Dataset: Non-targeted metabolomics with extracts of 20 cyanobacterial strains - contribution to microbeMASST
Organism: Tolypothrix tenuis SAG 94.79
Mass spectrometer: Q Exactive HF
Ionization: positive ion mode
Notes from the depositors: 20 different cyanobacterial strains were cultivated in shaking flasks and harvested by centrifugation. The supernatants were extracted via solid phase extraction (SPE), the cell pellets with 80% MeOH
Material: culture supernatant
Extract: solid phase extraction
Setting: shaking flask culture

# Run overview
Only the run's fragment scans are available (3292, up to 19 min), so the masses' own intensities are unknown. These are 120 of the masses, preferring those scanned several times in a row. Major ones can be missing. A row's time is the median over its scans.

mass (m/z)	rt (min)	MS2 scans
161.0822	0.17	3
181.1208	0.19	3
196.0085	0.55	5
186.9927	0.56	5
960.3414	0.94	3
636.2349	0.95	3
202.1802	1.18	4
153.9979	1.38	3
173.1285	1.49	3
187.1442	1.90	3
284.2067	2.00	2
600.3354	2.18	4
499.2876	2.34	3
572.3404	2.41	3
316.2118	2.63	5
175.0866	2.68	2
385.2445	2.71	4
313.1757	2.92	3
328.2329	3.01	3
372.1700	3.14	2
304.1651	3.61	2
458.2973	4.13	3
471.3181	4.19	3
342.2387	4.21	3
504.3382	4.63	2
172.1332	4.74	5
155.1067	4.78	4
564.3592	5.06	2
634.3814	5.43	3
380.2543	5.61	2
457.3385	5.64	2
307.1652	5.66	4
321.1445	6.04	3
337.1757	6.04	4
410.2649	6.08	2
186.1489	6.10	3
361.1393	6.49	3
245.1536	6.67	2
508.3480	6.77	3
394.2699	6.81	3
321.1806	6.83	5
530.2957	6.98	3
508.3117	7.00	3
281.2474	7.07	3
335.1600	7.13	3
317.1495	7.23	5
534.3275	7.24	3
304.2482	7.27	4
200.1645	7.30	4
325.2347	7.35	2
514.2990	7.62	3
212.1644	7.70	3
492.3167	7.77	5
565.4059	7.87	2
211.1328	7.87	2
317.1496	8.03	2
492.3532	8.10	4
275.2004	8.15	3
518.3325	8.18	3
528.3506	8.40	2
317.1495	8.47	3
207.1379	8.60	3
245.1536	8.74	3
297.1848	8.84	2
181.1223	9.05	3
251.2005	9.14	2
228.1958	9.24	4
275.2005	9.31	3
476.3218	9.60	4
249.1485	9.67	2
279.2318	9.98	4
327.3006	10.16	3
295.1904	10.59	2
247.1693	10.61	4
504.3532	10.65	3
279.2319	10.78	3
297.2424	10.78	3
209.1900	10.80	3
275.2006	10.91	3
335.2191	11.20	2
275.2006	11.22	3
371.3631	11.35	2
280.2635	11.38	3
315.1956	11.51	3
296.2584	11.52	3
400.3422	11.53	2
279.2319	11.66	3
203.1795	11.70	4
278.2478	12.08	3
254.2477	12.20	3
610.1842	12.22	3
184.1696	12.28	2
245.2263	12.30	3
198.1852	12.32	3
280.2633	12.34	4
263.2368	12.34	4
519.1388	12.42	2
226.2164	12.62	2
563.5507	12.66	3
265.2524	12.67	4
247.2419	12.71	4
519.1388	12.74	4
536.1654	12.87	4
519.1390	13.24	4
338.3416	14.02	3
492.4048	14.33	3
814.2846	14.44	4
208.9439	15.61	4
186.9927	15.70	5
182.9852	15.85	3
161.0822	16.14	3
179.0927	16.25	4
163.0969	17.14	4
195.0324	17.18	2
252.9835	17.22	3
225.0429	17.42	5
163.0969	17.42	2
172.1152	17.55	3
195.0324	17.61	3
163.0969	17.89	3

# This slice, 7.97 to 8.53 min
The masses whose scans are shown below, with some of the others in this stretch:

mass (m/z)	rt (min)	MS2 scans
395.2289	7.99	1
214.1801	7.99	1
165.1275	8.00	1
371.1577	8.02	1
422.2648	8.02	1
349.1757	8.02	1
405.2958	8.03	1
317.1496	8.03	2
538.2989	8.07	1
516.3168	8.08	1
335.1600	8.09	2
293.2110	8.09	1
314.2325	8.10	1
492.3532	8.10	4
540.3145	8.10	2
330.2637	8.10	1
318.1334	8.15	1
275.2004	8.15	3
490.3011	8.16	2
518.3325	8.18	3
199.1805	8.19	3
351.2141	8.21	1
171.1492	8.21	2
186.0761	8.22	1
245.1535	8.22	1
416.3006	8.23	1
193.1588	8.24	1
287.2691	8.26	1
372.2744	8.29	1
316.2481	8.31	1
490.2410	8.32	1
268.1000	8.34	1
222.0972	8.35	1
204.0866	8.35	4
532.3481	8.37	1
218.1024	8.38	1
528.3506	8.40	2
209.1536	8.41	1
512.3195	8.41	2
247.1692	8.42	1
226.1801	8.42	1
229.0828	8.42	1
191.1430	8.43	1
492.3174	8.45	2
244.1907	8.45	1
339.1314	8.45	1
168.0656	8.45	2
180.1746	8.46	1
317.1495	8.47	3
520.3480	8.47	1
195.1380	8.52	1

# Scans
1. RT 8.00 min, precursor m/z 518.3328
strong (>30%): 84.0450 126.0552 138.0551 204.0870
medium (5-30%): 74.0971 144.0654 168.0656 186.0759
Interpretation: The ion is C26H48NO9+. Estimated probability 0.98. Likely class: Organooxygen compounds.
Annotated peaks: 74.0971 = C4H12N+ | 84.0450 = C4H6NO+ | 126.0552 = C6H8NO2+ | 138.0551 = C7H8NO2+ | 144.0654 = C6H10NO3+ | 168.0656 = C8H10NO3+ | 186.0759 = C8H12NO4+ | 204.0870 = C8H14NO5+

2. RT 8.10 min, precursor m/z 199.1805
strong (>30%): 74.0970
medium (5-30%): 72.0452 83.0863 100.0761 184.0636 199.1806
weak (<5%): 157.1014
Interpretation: Ion C11H23N2O+, likely [M+H]+ of C11H22N2O; structure open. Estimated probability 0.95. Likely class: Organic carbonic acids and derivatives.
Ranked candidates for C11H22N2O [M+H]+: 3-cyclohexyl-1,1-diethylurea, CCN(CC)C(=O)NC1CCCCC1 (0.20) | something else (0.80)
Annotated peaks: 72.0452 = C3H6NO+ | 74.0970 = C4H12N+ | 83.0863 = C6H11+ | 100.0761 = C5H10NO+ loss of C6H13N | 199.1806 = C11H23N2O+ (precursor)

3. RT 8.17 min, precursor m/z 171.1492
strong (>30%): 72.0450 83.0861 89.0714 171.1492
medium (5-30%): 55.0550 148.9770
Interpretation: Ion C9H19N2O+, likely [M+H]+ of C9H18N2O; structure open. Estimated probability 0.90.
Ranked candidates for C9H18N2O [M+H]+: 3-Cyclohexyl-1,1-dimethylurea, CN(C)C(=O)NC1CCCCC1 (0.28) | something else (0.72)
Annotated peaks: 55.0550 = C4H7+ | 72.0450 = C3H6NO+ loss of C6H13N | 83.0861 = C6H11+ loss of C3H8N2O | 89.0714 = C3H9N2O+ loss of C6H10 | 171.1492 = C9H19N2O+ (precursor)

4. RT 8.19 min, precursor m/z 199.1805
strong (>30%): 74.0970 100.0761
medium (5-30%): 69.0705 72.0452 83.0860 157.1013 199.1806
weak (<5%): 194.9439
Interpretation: Ion C11H23N2O+, likely [M+H]+ of C11H22N2O; structure open. Estimated probability 0.96. Likely class: Organic carbonic acids and derivatives.
Ranked candidates for C11H22N2O [M+H]+: 3-cyclohexyl-1,1-diethylurea, CCN(CC)C(=O)NC1CCCCC1 (0.20) | something else (0.80)
Annotated peaks: 69.0705 = C5H9+ | 72.0452 = C3H6NO+ | 74.0970 = C4H12N+ | 83.0860 = C6H11+ | 100.0761 = C5H10NO+ loss of C6H13N | 199.1806 = C11H23N2O+ (precursor)

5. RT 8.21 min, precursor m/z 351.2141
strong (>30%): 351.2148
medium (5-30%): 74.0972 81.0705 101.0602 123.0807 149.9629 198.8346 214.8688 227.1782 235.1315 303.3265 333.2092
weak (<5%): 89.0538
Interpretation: Tentative composition C18H32NaO5+. This spectrum alone may not be enough to confirm it.

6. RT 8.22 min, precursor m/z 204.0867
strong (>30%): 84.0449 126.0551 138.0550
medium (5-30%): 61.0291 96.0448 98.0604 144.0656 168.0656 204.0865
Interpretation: The ion is C8H14NO5+. Estimated probability 1.00. Likely class: Organooxygen compounds.
Annotated peaks: 61.0291 = C2H5O2+ | 84.0449 = C4H6NO+ | 96.0448 = C5H6NO+ | 98.0604 = C5H8NO+ | 126.0551 = C6H8NO2+ loss of C2H6O3 | 138.0550 = C7H8NO2+ | 144.0656 = C6H10NO3+ loss of C2H4O2 | 168.0656 = C8H10NO3+ loss of 2 H2O | 204.0865 = C8H14NO5+ (precursor)

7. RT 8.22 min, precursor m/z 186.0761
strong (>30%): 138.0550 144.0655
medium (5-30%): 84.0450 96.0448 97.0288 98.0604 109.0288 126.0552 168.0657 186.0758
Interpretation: The ion is C8H12NO4+. Estimated probability 1.00. Likely class: Organooxygen compounds.
Annotated peaks: 84.0450 = C4H6NO+ | 96.0448 = C5H6NO+ loss of C3H6O3 | 97.0288 = C5H5O2+ loss of C3H7NO2 | 98.0604 = C5H8NO+ loss of C3H4O3 | 109.0288 = C6H5O2+ loss of C2H7NO2 | 126.0552 = C6H8NO2+ loss of C2H4O2 | 138.0550 = C7H8NO2+ loss of CH4O2 | 144.0655 = C6H10NO3+ loss of C2H2O | 168.0657 = C8H10NO3+ loss of H2O | 186.0758 = C8H12NO4+ (precursor)

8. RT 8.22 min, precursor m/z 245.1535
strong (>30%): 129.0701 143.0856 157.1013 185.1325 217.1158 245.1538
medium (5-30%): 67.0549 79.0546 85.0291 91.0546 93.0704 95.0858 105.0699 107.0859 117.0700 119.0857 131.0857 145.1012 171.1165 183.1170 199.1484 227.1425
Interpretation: The ion is C16H21O2+. Estimated probability 1.00.
Annotated peaks: 67.0549 = C5H7+ | 79.0546 = C6H7+ | 85.0291 = C4H5O2+ | 91.0546 = C7H7+ | 93.0704 = C7H9+ | 95.0858 = C7H11+ | 105.0699 = C8H9+ | 107.0859 = C8H11+ | 117.0700 = C9H9+ | 119.0857 = C9H11+ | 129.0701 = C10H9+ | 131.0857 = C10H11+ | 143.0856 = C11H11+ | 145.1012 = C11H13+ | 157.1013 = C12H13+ loss of C4H8O2 | 171.1165 = C13H15+ loss of C3H6O2 | 183.1170 = C14H15+ loss of C2H6O2 | 185.1325 = C14H17+ loss of C2H4O2 | 199.1484 = C15H19+ loss of CH2O2 | 245.1538 = C16H21O2+ (precursor)

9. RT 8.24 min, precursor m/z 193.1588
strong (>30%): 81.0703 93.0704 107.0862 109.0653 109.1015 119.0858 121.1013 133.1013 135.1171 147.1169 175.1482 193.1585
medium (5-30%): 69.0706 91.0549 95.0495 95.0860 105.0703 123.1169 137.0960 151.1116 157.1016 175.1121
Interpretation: Level 3: related to the [M+H-2H2O]+ ion of 12-Hydroxy lauric acid, O=C(O)CCCCCCCCCCCO, with +C (+12.0000 Da). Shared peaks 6, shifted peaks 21. That gives C13H21O+. The formula is firmer than the structure.
Annotated peaks: 69.0706 = C5H9+ | 81.0703 = C6H9+ | 91.0549 = C7H7+ | 93.0704 = C7H9+ | 95.0495 = C6H7O+ loss of C7H14 | 95.0860 = C7H11+ loss of C6H10O | 105.0703 = C8H9+ loss of C5H12O | 107.0862 = C8H11+ loss of C5H10O | 109.0653 = C7H9O+ loss of C6H12 | 109.1015 = C8H13+ loss of C5H8O | 119.0858 = C9H11+ loss of C4H10O | 121.1013 = C9H13+ loss of C4H8O | 123.1169 = C9H15+ loss of C4H6O | 133.1013 = C10H13+ loss of C3H8O | 135.1171 = C10H15+ loss of C3H6O | 137.0960 = C9H13O+ loss of C4H8 | 147.1169 = C11H15+ loss of C2H6O | 151.1116 = C10H15O+ loss of C3H6 | 175.1482 = C13H19+ loss of H2O | 193.1585 = C13H21O+ (precursor)

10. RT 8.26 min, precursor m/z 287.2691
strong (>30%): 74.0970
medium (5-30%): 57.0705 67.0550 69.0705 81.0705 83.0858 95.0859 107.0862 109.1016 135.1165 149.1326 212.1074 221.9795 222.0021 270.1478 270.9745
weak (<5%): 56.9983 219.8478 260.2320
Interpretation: Tentative composition C16H35N2O2+. Estimated probability 0.60.
Annotated peaks: 57.0705 = C4H9+ | 67.0550 = C5H7+ | 69.0705 = C5H9+ | 74.0970 = C4H12N+ | 81.0705 = C6H9+ | 83.0858 = C6H11+ | 95.0859 = C7H11+ | 107.0862 = C8H11+ | 109.1016 = C8H13+ | 135.1165 = C10H15+ | 149.1326 = C11H17+

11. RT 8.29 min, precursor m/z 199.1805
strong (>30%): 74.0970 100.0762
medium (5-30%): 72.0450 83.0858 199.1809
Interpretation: Ion C11H23N2O+, likely [M+H]+ of C11H22N2O; structure open. Estimated probability 0.96. Likely class: Organic carbonic acids and derivatives.
Ranked candidates for C11H22N2O [M+H]+: 3-cyclohexyl-1,1-diethylurea, CCN(CC)C(=O)NC1CCCCC1 (0.20) | something else (0.80)
Annotated peaks: 72.0450 = C3H6NO+ | 74.0970 = C4H12N+ | 83.0858 = C6H11+ | 100.0762 = C5H10NO+ loss of C6H13N | 199.1809 = C11H23N2O+ (precursor)

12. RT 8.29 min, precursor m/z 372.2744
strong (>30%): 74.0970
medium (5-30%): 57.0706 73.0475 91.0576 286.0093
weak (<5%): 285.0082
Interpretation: Low-mass fragments fit 74.0970 C4H12N+. Ranked ion formulas (unconfirmed): C20H38NO5+, score 0.11. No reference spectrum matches.

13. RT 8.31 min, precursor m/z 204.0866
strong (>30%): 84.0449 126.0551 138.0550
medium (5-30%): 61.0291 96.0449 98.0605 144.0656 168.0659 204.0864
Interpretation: The ion is C8H14NO5+. Estimated probability 1.00. Likely class: Organooxygen compounds.
Annotated peaks: 61.0291 = C2H5O2+ | 84.0449 = C4H6NO+ | 96.0449 = C5H6NO+ | 98.0605 = C5H8NO+ | 126.0551 = C6H8NO2+ loss of C2H6O3 | 138.0550 = C7H8NO2+ | 144.0656 = C6H10NO3+ loss of C2H4O2 | 168.0659 = C8H10NO3+ loss of 2 H2O | 204.0864 = C8H14NO5+ (precursor)

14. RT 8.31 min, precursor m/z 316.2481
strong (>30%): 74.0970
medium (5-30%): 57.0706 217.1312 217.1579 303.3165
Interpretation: The ion is C17H34NO4+. Estimated probability 0.95.
Annotated peaks: 57.0706 = C4H9+ | 74.0970 = C4H12N+

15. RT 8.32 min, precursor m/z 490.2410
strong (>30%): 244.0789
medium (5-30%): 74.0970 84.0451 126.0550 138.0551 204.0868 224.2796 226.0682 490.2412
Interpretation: Ion C24H37NNaO8+, likely [M+Na]+ of C24H37NO8; structure open. Estimated probability 0.93.
Annotated peaks: 74.0970 = C4H12N+ | 84.0451 = C4H6NO+ | 126.0550 = C6H8NO2+ | 138.0551 = C7H8NO2+ | 204.0868 = C8H14NO5+ | 226.0682 = C8H13NNaO5+ | 244.0789 = C8H15NNaO6+ | 490.2412 = C24H37NNaO8+ (precursor)

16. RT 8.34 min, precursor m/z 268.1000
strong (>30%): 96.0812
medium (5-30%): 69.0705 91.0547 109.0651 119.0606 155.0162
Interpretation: Ion C13H18NO3S+, likely [M+H]+ of C13H17NO3S; structure open. Estimated probability 0.98. Likely class: Benzene and substituted derivatives.
Ranked candidates: 5-cyanopentyl 4-methylbenzenesulfonate, Cc1ccc(S(=O)(=O)OCCCCCC#N)cc1 as [M+H]+ (0.30) | (cyclohexylideneamino) 4-methylbenzenesulfonate, Cc1ccc(S(=O)(=O)ON=C2CCCCC2)cc1 as [M+H]+ (0.07) | 6-[(4-methylphenyl)sulfonylamino]hexanoic acid, Cc1ccc(S(=O)(=O)NCCCCCC(=O)O)cc1 as [M+H-H2O]+ (0.03) | something else (0.60)
Annotated peaks: 69.0705 = C5H9+ | 91.0547 = C7H7+ | 96.0812 = C6H10N+ | 109.0651 = C7H9O+ | 155.0162 = C7H7O2S+

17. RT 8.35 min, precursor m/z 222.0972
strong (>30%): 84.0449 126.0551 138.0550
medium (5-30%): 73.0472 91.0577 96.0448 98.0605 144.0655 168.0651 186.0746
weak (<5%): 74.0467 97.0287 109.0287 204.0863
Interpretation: [M+H]+ of N-acetylglucosamine (C8H15NO6); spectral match. CC(O)=NC1C(O)OC(CO)C(O)C1O Ambiguous: N-Acetyl-D-Mannosamine (CC(=O)NC(C=O)C(O)C(O)C(O)CO) fits too. Belongs to Organic oxygen compounds > Organooxygen compounds.
Annotated peaks: 84.0449 = C4H6NO+ | 96.0448 = C5H6NO+ | 97.0287 = C5H5O2+ | 98.0605 = C5H8NO+ | 109.0287 = C6H5O2+ | 126.0551 = C6H8NO2+ | 138.0550 = C7H8NO2+ | 144.0655 = C6H10NO3+ loss of C2H6O3 | 168.0651 = C8H10NO3+ loss of 3 H2O | 204.0863 = C8H14NO5+ loss of H2O

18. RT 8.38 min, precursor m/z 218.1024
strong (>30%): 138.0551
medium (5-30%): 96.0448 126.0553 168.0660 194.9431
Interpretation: The ion is C9H16NO5+. Estimated probability 1.00. Likely class: Organooxygen compounds.
Annotated peaks: 96.0448 = C5H6NO+ | 126.0553 = C6H8NO2+ loss of C3H8O3 | 138.0551 = C7H8NO2+ | 168.0660 = C8H10NO3+

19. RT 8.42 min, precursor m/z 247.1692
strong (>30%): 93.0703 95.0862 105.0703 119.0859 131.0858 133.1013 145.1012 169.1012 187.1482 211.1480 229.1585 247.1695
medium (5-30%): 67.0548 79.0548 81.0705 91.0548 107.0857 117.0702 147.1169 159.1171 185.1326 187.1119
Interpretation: The ion is C16H23O2+. Estimated probability 1.00.
Annotated peaks: 67.0548 = C5H7+ | 79.0548 = C6H7+ | 81.0705 = C6H9+ | 91.0548 = C7H7+ | 93.0703 = C7H9+ | 95.0862 = C7H11+ | 105.0703 = C8H9+ | 107.0857 = C8H11+ | 117.0702 = C9H9+ | 119.0859 = C9H11+ | 131.0858 = C10H11+ | 133.1013 = C10H13+ | 145.1012 = C11H13+ | 147.1169 = C11H15+ | 159.1171 = C12H15+ loss of C4H8O2 | 169.1012 = C13H13+ | 185.1326 = C14H17+ loss of C2H6O2 | 187.1119 = C13H15O+ loss of C3H8O | 187.1482 = C14H19+ loss of C2H4O2 | 211.1480 = C16H19+ loss of 2 H2O | 229.1585 = C16H21O+ loss of H2O | 247.1695 = C16H23O2+ (precursor)

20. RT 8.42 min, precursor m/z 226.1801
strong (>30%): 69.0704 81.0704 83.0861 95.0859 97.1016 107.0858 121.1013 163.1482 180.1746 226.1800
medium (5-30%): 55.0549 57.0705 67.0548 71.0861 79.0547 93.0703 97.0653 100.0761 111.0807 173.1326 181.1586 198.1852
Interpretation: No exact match. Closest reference: FA 13:1;O2 ([M+H-H2O]+ 227.1642), shifted by -0.9840 (+HN -O). 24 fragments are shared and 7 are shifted. Ion formula C13H24NO2+. Likely change: O replaced by NH (such as acid to amide). The formula is firmer than the structure.
Annotated peaks: 55.0549 = C4H7+ | 57.0705 = C4H9+ | 67.0548 = C5H7+ | 69.0704 = C5H9+ | 71.0861 = C5H11+ | 79.0547 = C6H7+ | 81.0704 = C6H9+ | 83.0861 = C6H11+ | 93.0703 = C7H9+ | 95.0859 = C7H11+ | 97.0653 = C6H9O+ | 97.1016 = C7H13+ | 100.0761 = C5H10NO+ | 107.0858 = C8H11+ | 111.0807 = C7H11O+ | 121.1013 = C9H13+ | 163.1482 = C12H19+ loss of CH5NO2 | 180.1746 = C12H22N+ loss of CH2O2 | 181.1586 = C12H21O+ loss of CH3NO | 226.1800 = C13H24NO2+ (precursor)

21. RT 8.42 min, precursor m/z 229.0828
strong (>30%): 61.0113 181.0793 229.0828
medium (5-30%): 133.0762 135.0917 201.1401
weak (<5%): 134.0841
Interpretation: Ion C10H17N2S2+, likely [M+H]+ of C10H16N2S2; structure open. Estimated probability 0.86.
Ranked candidates for C10H16N2S2 [M+H]+: 2,5-bis(2-methylsulfanylethyl)pyrazine, CSCCc1cnc(CCSC)cn1 (0.14) | 1-N,2-N-bis(methylsulfanylmethyl)benzene-1,2-diamine, CSCNc1ccccc1NCSC (0.03) | something else (0.83)
Annotated peaks: 61.0113 = C2H5S+ | 133.0762 = C8H9N2+ | 135.0917 = C8H11N2+ loss of C2H6S2 | 181.0793 = C9H13N2S+ loss of CH4S | 229.0828 = C10H17N2S2+ (precursor)

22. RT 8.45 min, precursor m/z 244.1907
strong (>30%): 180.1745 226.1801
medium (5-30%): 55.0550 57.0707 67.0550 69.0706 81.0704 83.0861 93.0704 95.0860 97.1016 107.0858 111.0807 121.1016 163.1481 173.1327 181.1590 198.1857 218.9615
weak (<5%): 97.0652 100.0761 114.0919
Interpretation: Ion C13H26NO3+, likely [M+H]+ of C13H25NO3; structure open. Estimated probability 0.97. Likely class: Fatty Acyls.
Ranked candidates for C13H25NO3 [M+H]+: 13-amino-13-oxotridecanoic acid, NC(=O)CCCCCCCCCCCC(=O)O (in silico) (0.21) | something else (0.79)
Annotated peaks: 55.0550 = C4H7+ | 57.0707 = C4H9+ | 67.0550 = C5H7+ | 69.0706 = C5H9+ | 81.0704 = C6H9+ | 83.0861 = C6H11+ | 93.0704 = C7H9+ | 95.0860 = C7H11+ | 97.0652 = C6H9O+ | 97.1016 = C7H13+ | 100.0761 = C5H10NO+ | 107.0858 = C8H11+ | 111.0807 = C7H11O+ | 114.0919 = C6H12NO+ | 121.1016 = C9H13+ | 163.1481 = C12H19+ | 173.1327 = C13H17+ | 180.1745 = C12H22N+ loss of CH2O2 + H2O | 181.1590 = C12H21O+ loss of CH5NO2 | 198.1857 = C12H24NO+ loss of CH2O2 | 226.1801 = C13H24NO2+ loss of H2O

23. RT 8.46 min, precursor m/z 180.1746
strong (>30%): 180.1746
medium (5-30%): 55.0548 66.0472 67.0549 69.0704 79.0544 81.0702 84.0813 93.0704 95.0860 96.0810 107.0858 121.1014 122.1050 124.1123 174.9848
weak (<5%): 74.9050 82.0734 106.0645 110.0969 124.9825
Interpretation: Ion C12H22N+, likely [M+H]+ of C12H21N; structure open. Estimated probability 0.70.
Annotated peaks: 55.0548 = C4H7+ | 67.0549 = C5H7+ | 69.0704 = C5H9+ | 79.0544 = C6H7+ | 81.0702 = C6H9+ loss of C6H13N | 84.0813 = C5H10N+ loss of C7H12 | 93.0704 = C7H9+ loss of C5H13N | 95.0860 = C7H11+ loss of C5H11N | 96.0810 = C6H10N+ loss of C6H12 | 107.0858 = C8H11+ loss of C4H11N | 110.0969 = C7H12N+ loss of C5H10 | 121.1014 = C9H13+ loss of C3H9N | 124.1123 = C8H14N+ loss of C4H8 | 180.1746 = C12H22N+ (precursor)

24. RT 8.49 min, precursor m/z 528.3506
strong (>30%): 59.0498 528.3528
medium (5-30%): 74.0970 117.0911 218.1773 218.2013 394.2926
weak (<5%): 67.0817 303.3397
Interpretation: Low-mass fragments fit 117.0911 C6H13O2+, 74.0970 C4H12N+. Formula: undetermined. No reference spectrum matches.

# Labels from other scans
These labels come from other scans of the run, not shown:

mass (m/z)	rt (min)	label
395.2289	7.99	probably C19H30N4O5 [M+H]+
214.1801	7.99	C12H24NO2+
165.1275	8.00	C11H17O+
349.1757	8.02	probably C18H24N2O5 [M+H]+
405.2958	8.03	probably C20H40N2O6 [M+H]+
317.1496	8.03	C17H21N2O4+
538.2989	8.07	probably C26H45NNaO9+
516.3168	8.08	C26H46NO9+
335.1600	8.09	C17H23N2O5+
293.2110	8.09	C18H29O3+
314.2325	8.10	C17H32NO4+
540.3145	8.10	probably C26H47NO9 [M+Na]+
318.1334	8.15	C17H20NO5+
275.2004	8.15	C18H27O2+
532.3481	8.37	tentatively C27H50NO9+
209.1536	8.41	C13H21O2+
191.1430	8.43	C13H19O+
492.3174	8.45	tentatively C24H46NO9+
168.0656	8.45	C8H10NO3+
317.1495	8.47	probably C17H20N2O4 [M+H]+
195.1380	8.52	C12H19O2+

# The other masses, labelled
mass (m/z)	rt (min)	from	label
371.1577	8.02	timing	probably [M+Na]+ of the molecule that gives 349.1757 (C18H24N2O5)
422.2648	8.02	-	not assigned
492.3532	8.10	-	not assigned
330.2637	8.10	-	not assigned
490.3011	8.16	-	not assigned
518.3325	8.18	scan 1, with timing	probably [M+H]+ of the molecule that gives 540.3145 (C26H47NO9)
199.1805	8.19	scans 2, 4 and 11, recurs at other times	probably C11H22N2O [M+H]+ (perhaps background, or a peak's tail)
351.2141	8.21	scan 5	tentatively C18H32NaO5+
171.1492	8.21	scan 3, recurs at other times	probably C9H18N2O [M+H]+ (perhaps background, or a peak's tail)
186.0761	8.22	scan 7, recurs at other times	C8H12NO4+ (perhaps background, or a peak's tail)
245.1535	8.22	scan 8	C16H21O2+
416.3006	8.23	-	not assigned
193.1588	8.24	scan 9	C13H21O+
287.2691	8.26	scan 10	tentatively C16H35N2O2+
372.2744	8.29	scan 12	not assigned
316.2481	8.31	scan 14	C17H34NO4+
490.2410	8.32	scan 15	probably C24H37NO8 [M+Na]+
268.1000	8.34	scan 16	probably C13H17NO3S [M+H]+
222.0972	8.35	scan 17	putatively N-acetylglucosamine or an isomer, C8H15NO6 [M+H]+
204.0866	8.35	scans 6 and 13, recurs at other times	C8H14NO5+ (perhaps background, or a peak's tail)
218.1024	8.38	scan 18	C9H16NO5+
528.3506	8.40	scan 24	not assigned
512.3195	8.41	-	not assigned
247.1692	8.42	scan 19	C16H23O2+
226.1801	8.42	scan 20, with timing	probably [M+H-H2O]+ of the molecule that gives 244.1907 (C13H25NO3)
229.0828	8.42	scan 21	probably C10H16N2S2 [M+H]+
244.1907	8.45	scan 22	probably C13H25NO3 [M+H]+
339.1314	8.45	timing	probably [M+Na]+ of the molecule that gives 317.1495 (C17H20N2O4)
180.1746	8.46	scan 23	probably C12H21N [M+H]+
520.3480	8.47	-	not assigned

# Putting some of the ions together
- At 8.02 min, 2 masses probably come from one molecule, C18H24N2O5: 349.1757 [M+H]+ and 371.1577 [M+Na]+.
- At 8.10 min, 2 masses probably come from one molecule, C26H47NO9: 540.3145 [M+Na]+ and 518.3325 [M+H]+.
- At 8.45 min, 2 masses probably come from one molecule, C13H25NO3: 244.1907 [M+H]+ and 226.1801 [M+H-H2O]+.
- At 8.47 min, 2 masses probably come from one molecule, C17H20N2O4: 317.1495 [M+H]+ and 339.1314 [M+Na]+.